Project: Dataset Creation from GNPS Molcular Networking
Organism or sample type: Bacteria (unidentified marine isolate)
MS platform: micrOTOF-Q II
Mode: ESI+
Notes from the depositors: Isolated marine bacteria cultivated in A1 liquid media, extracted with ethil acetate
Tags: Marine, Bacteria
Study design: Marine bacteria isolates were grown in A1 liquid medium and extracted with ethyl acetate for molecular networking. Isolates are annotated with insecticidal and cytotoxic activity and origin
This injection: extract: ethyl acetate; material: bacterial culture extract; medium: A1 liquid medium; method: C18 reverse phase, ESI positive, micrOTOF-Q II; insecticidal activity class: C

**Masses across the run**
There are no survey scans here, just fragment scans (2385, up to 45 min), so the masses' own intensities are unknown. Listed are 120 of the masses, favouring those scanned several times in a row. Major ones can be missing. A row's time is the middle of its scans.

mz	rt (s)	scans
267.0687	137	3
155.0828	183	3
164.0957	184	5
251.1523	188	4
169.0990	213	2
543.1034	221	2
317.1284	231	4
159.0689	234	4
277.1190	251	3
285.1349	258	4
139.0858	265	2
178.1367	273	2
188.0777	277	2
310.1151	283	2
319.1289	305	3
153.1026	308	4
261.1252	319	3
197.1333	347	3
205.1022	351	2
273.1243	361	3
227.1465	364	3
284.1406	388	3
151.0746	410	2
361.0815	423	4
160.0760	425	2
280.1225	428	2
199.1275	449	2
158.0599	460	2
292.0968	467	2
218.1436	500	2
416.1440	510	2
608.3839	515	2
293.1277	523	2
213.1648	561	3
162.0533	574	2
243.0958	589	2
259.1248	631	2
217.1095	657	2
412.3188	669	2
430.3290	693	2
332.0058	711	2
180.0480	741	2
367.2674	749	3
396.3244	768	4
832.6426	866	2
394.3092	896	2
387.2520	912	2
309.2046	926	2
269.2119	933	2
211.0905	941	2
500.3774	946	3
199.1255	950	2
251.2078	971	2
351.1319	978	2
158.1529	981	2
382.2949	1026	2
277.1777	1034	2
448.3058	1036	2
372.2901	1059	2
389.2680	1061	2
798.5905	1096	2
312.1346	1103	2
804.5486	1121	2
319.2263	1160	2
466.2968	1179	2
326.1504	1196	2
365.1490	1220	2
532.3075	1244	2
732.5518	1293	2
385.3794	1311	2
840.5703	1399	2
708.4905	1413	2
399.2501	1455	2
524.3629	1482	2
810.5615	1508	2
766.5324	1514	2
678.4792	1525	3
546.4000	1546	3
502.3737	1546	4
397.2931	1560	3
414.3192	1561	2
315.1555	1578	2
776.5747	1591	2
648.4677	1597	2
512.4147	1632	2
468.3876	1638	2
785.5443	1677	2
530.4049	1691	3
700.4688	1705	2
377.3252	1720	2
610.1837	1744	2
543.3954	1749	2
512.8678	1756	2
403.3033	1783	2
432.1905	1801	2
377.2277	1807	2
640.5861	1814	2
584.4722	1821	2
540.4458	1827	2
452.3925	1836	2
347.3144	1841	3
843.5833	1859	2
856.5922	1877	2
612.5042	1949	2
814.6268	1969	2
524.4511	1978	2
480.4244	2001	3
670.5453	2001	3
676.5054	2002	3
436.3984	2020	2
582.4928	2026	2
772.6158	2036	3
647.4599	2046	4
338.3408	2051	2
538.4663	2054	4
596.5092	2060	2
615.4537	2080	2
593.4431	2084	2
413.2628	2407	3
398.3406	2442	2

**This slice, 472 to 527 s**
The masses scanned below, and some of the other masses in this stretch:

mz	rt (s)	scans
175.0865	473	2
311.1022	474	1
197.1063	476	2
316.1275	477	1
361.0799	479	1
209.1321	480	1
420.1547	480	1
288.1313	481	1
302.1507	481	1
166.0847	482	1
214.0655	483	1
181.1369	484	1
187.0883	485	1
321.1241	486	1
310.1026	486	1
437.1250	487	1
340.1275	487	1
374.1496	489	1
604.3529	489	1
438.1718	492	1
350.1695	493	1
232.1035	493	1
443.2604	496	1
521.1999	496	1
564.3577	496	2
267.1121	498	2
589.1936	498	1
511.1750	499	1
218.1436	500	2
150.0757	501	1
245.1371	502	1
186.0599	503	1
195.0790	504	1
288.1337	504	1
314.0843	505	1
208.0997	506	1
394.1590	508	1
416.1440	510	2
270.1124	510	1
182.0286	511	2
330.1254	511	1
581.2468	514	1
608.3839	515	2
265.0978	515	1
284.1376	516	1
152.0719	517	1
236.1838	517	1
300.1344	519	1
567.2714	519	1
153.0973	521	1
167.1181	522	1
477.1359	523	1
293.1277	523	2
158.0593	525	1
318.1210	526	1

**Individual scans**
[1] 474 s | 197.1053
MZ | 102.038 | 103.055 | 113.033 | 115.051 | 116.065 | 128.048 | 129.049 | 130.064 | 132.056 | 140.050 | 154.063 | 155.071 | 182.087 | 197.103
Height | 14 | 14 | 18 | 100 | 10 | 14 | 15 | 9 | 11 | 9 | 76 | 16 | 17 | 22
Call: Fragments with one fitting formula: 103.055 C8H7+.

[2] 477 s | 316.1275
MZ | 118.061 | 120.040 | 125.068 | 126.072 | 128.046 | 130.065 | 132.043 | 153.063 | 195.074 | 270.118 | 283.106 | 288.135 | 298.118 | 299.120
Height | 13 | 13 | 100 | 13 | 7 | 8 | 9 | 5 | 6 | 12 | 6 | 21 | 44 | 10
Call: C16H18N3O4+; most likely C16H17N3O4 as [M+H]+. No structure assigned.

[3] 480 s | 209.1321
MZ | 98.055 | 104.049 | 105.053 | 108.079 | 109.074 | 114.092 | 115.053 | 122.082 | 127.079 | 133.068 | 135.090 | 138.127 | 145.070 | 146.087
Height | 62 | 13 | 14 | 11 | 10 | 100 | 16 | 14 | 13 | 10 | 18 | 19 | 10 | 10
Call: No confident match or formula.

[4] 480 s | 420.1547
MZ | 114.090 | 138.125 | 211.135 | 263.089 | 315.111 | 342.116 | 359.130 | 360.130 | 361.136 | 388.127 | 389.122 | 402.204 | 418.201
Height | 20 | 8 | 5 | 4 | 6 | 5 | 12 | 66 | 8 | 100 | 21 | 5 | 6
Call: Best ion formula, uncertain: C23H22N3O5+. Confidence 0.58.
Assigned peaks:
114.090: C6H12NO+
263.089: C14H15O5+
315.111: C20H15N2O2+
360.130: C21H18N3O3+ (C2H4O2 lost)
388.127: C22H18N3O4+ (CH4O lost)

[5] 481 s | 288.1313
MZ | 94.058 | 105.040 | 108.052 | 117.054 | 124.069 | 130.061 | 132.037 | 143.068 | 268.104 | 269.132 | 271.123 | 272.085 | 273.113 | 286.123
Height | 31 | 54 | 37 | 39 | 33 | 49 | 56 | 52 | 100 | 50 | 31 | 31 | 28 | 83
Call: Fragments with one fitting formula: 117.054 C5H9O3+.

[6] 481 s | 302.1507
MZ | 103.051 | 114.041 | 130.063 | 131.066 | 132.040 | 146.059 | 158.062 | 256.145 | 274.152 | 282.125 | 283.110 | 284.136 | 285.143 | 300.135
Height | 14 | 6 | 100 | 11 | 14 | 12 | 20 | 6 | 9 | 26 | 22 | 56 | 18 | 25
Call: C16H20N3O3+; most likely C16H19N3O3 as [M+H]+. No structure assigned. Confidence 0.84.
Assigned peaks:
103.051: C3H7N2O2+
132.040: C3H6N3O3+
146.059: C9H8NO+
256.145: C15H18N3O+ (CH2O2 lost)
274.152: C15H20N3O2+ (CO lost)
284.136: C16H18N3O2+ (H2O lost)

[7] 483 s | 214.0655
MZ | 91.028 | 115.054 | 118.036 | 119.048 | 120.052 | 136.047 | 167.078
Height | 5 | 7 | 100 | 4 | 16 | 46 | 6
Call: Unknown.

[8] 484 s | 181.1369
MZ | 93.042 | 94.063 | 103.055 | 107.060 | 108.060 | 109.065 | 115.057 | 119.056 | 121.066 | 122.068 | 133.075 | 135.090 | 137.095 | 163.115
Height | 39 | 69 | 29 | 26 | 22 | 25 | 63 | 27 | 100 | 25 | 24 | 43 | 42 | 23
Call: No confident match or formula.

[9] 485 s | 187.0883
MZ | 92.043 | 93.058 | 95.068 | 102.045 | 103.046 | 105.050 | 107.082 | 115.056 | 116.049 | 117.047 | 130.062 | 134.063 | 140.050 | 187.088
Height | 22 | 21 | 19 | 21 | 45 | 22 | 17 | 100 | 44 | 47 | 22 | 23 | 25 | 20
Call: Unknown.

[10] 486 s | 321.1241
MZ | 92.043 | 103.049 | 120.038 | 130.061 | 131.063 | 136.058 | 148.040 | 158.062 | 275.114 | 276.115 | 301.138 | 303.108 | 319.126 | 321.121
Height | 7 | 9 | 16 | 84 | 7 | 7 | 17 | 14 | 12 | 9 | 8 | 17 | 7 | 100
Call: C19H17N2O3+; most likely C19H16N2O3 as [M+H]+. No structure assigned.

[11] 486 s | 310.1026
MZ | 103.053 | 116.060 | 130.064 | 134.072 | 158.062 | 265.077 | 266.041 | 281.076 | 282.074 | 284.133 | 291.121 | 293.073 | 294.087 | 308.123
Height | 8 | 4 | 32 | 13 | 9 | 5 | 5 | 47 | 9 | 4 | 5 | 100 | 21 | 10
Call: Losses from the precursor: NH3 to 293.073. Fragments with one fitting formula: 103.053 C8H7+.

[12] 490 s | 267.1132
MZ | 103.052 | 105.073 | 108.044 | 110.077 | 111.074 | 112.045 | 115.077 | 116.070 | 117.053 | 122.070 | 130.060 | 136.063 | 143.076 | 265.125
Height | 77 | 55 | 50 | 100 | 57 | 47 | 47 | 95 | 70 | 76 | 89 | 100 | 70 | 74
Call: C16H15N2O2+; most likely C16H14N2O2 as [M+H]+. No structure assigned.

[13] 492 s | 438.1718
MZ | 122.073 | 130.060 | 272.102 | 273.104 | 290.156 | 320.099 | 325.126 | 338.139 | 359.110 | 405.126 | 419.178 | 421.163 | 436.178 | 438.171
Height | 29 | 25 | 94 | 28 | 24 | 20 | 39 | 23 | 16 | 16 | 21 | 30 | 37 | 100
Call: No annotation.

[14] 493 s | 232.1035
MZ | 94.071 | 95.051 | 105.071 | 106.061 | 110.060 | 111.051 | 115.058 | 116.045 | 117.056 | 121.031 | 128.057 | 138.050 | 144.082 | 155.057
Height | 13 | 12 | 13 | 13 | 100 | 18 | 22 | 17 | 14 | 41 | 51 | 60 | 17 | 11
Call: No annotation.

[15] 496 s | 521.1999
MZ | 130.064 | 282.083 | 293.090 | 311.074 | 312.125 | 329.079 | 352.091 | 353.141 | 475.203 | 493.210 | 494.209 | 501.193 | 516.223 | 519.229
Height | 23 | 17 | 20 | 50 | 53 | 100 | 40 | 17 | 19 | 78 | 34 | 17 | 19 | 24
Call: Losses from the precursor: HF to 501.193. Fragments with one fitting formula: 130.064 C9H8N+.

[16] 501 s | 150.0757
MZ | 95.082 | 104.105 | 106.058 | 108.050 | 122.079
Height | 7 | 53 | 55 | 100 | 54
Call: Best ion formula, uncertain: C5H12NO4+. Much of the strong signal is not assigned to this ion.

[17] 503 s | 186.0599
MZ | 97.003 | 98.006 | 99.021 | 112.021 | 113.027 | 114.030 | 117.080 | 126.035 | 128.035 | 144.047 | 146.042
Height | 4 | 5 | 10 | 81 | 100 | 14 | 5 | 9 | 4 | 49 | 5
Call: Best ion formula, uncertain: C8H12NO2S+. This spectrum alone may not be enough to confirm it. Confidence 0.69.
Assigned peaks:
98.006: C4H4NS+ (C4H8O2 lost)
112.021: C5H6NS+ (C3H6O2 lost)
144.047: C6H10NOS+ (C2H2O lost)
Possible structures for C8H11NO2S [M+H]+ (probability):
0.31 CC(=O)OCCc1scnc1C
0.69 not listed

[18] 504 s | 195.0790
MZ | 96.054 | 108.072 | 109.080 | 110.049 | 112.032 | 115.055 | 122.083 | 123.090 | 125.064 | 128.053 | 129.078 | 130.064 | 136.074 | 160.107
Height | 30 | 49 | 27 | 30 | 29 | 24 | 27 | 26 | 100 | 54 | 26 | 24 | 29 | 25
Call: Fragments with one fitting formula: 115.055 C9H7+.

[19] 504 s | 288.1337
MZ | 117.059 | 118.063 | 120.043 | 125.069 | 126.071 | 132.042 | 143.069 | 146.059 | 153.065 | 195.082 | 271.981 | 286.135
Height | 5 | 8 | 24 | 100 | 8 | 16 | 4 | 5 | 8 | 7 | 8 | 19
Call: Best ion formula, uncertain: C15H18N3O3+. Confidence 0.80.
Assigned peaks:
120.043: C7H6NO+
125.069: C6H9N2O+
143.069: C7H11O3+
146.059: C9H8NO+
153.065: C7H9N2O2+

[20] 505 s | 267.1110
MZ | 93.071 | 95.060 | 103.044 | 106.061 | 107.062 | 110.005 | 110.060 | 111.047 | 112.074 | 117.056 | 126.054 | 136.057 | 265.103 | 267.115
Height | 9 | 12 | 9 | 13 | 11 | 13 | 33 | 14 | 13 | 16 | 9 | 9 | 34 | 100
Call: Fragments with one fitting formula: 110.060 C6H8NO+, 95.060 C5H7N2+, 93.071 C7H9+.

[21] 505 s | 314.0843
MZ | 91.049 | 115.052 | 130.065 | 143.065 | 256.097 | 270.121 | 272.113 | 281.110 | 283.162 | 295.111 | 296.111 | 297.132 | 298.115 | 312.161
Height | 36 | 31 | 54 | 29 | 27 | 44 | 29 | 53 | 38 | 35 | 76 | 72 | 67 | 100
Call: Fragments with one fitting formula: 130.065 C9H8N+.

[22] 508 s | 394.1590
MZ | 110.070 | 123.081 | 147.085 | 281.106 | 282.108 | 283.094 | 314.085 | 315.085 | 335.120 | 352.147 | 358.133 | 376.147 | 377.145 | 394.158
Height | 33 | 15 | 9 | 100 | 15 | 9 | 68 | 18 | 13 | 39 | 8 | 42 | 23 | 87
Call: Losses from the precursor: H2O to 376.147, C2H2O to 352.147. Fragments with one fitting formula: 123.081 C8H11O+. Ranked ion formulas (unconfirmed): C19H22F2N3O4+, score 0.42.

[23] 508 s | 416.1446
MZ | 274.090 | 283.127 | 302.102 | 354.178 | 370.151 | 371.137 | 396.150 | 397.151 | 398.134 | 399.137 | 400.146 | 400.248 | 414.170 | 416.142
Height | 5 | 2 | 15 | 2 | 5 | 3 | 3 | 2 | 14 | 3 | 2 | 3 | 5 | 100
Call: Losses from the precursor: H2O to 398.134. Ranked ion formulas (unconfirmed): C20H22N3O7+, score 0.60. The first would be C20H21N3O7 as [M+H]+. Under C20H22N3O7+: peaks explained: 398.134 C20H20N3O6+, 302.102 C16H16NO5+, 274.090 C11H16NO7+.

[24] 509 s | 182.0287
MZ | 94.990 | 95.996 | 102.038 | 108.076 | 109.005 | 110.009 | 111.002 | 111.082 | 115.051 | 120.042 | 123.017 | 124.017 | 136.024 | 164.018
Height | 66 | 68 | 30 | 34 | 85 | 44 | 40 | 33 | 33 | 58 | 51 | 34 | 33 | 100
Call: Losses from the precursor: H2O to 164.018, CH2O2 to 136.024.

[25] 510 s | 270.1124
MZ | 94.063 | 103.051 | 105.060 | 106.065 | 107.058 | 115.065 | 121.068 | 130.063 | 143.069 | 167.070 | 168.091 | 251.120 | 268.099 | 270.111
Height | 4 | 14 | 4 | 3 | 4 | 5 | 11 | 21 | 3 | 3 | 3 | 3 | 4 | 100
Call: C16H16NO3+; most likely C16H15NO3 as [M+H]+. No structure assigned.

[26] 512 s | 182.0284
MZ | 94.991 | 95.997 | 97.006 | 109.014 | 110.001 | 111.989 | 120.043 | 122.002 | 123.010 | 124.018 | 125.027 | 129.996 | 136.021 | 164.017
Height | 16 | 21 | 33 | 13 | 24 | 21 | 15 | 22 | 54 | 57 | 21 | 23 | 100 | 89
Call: Best ion formula, uncertain: C8H8NO2S+. This spectrum alone may not be enough to confirm it. Much of the strong signal is not assigned to this ion.

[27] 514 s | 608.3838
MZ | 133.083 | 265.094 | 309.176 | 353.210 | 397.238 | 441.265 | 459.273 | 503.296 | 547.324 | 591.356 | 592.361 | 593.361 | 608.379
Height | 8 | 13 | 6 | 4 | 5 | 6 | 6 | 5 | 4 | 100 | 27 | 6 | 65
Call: [M+NH4]+ of C26H54O14, probably HO-PEG13-OH, OCCOCCOCCOCCOCCOCCOCCOCCOCCOCCOCCOCCOCCO. Confidence 0.71.
Assigned peaks:
265.094: C13H15NO5+•
591.356: C26H55O14+ (NH3 lost)
608.379: precursor
Possible structures for C26H54O14 [M+NH4]+ (probability):
0.71 HO-PEG13-OH, OCCOCCOCCOCCOCCOCCOCCOCCOCCOCCOCCOCCOCCO
0.29 not listed

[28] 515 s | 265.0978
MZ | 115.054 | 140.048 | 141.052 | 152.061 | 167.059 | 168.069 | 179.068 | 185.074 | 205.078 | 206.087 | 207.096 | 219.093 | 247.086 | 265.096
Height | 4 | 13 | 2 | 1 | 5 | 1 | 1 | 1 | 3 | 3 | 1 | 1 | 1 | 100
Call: C16H13N2O2+; most likely C16H12N2O2 as [M+H]+. No structure assigned. Confidence 0.73.
Assigned peaks:
115.054: C9H7+
140.048: C10H6N+
167.059: C11H7N2+ (C5H6O2 lost)
247.086: C16H11N2O+ (H2O lost)
265.096: precursor
Possible structures for C16H12N2O2 [M+H]+ (probability):
0.23 Perlolyrine, OCc1ccc(-c2nccc3c2[nH]c2ccccc23)o1
0.07 OCc1ccc(-c2nccc3[nH]c4ccccc4c23)o1
0.70 not listed

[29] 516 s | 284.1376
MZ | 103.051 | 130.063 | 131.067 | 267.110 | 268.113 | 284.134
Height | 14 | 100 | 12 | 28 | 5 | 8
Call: Ion formula C16H18N3O2+; adduct and structure open. Much of the strong signal is not assigned to this ion.

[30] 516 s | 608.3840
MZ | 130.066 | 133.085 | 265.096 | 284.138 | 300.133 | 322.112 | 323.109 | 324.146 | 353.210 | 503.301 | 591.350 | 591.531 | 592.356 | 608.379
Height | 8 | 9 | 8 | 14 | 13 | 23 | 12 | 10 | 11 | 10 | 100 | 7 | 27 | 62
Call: Best ion formula, uncertain: C26H58NO14+. This scan alone may not settle the call.

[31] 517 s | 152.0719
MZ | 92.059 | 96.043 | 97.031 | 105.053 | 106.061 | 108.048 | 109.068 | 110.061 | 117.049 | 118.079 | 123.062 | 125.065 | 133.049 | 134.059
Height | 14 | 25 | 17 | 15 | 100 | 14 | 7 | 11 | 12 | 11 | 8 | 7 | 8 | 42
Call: Best ion formula, uncertain: C8H10NO2+. This spectrum alone may not be enough to confirm it. Much of the strong signal is not assigned to this ion.

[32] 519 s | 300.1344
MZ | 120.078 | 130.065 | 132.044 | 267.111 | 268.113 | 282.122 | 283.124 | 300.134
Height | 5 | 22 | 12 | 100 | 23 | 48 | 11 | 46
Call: C16H18N3O3+; most likely C16H17N3O3 as [M+H]+. No structure assigned.

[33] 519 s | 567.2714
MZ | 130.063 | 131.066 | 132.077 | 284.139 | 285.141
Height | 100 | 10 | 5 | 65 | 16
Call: Ion formula C32H35N6O4+; adduct and structure open. Confidence 1.00. Likely class: Carboxylic acids and derivatives.
Assigned peaks:
130.063: C9H8N+
132.077: C4H10N3O2+
284.139: C16H18N3O2+

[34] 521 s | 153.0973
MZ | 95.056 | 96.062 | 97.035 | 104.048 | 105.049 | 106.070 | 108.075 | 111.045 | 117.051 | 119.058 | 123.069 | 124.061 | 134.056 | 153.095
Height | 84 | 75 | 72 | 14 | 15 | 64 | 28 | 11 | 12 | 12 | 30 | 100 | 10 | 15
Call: Losses from the precursor: CH3NO to 108.075, C4H8 to 97.035.

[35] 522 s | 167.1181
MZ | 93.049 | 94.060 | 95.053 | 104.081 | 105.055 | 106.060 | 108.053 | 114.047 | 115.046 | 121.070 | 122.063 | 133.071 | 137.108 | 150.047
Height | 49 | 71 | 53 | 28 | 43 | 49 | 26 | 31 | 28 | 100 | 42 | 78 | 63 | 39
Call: Best ion formula, uncertain: C9H15N2O+. Much of the strong signal is not assigned to this ion.

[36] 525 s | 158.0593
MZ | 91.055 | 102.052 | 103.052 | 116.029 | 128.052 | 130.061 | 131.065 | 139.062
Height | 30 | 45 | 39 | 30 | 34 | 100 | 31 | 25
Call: Best ion formula, uncertain: C10H8NO+. This ion alone may not settle the call. Much of the strong signal is not assigned to this ion.

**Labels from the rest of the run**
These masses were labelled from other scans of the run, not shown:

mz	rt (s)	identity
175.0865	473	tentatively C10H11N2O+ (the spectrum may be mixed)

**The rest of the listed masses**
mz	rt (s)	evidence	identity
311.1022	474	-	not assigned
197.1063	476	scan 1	not assigned
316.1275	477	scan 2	probably C16H17N3O4 [M+H]+
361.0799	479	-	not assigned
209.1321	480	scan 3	not assigned
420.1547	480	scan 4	tentatively C23H22N3O5+
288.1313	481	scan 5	not assigned
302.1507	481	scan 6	probably C16H19N3O3 [M+H]+
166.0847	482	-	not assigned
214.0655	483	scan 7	not assigned
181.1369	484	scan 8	not assigned
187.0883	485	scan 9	not assigned
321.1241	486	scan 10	probably C19H16N2O3 [M+H]+
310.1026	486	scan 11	not assigned
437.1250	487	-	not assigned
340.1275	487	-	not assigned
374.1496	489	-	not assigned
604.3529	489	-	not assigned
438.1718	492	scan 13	not assigned
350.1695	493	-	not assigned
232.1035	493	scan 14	not assigned
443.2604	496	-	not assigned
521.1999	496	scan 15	not assigned
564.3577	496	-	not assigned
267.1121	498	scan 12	probably C16H14N2O2 [M+H]+
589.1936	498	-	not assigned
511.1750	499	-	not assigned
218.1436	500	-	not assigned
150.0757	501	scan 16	tentatively C5H12NO4+ (the spectrum may be mixed)
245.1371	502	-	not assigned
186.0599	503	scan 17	tentatively C8H12NO2S+
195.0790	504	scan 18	not assigned
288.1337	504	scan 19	tentatively C15H18N3O3+
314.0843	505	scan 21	not assigned
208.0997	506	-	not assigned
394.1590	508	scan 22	not assigned
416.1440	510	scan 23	not assigned
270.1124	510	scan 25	probably C16H15NO3 [M+H]+
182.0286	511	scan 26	tentatively C8H8NO2S+ (the spectrum may be mixed)
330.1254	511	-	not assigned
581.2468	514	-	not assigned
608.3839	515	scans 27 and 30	likely HO-PEG13-OH, C26H54O14 [M+NH4]+, usually a lab contaminant
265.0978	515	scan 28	probably C16H12N2O2 [M+H]+
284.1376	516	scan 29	probably C16H18N3O2+ (the spectrum may be mixed)
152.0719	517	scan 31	tentatively C8H10NO2+ (the spectrum may be mixed)
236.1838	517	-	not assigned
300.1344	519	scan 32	probably C16H17N3O3 [M+H]+
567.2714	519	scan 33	C32H35N6O4+
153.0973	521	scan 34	not assigned
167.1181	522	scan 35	tentatively C9H15N2O+ (the spectrum may be mixed)
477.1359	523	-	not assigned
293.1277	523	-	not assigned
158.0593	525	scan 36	tentatively C10H8NO+ (the spectrum may be mixed)
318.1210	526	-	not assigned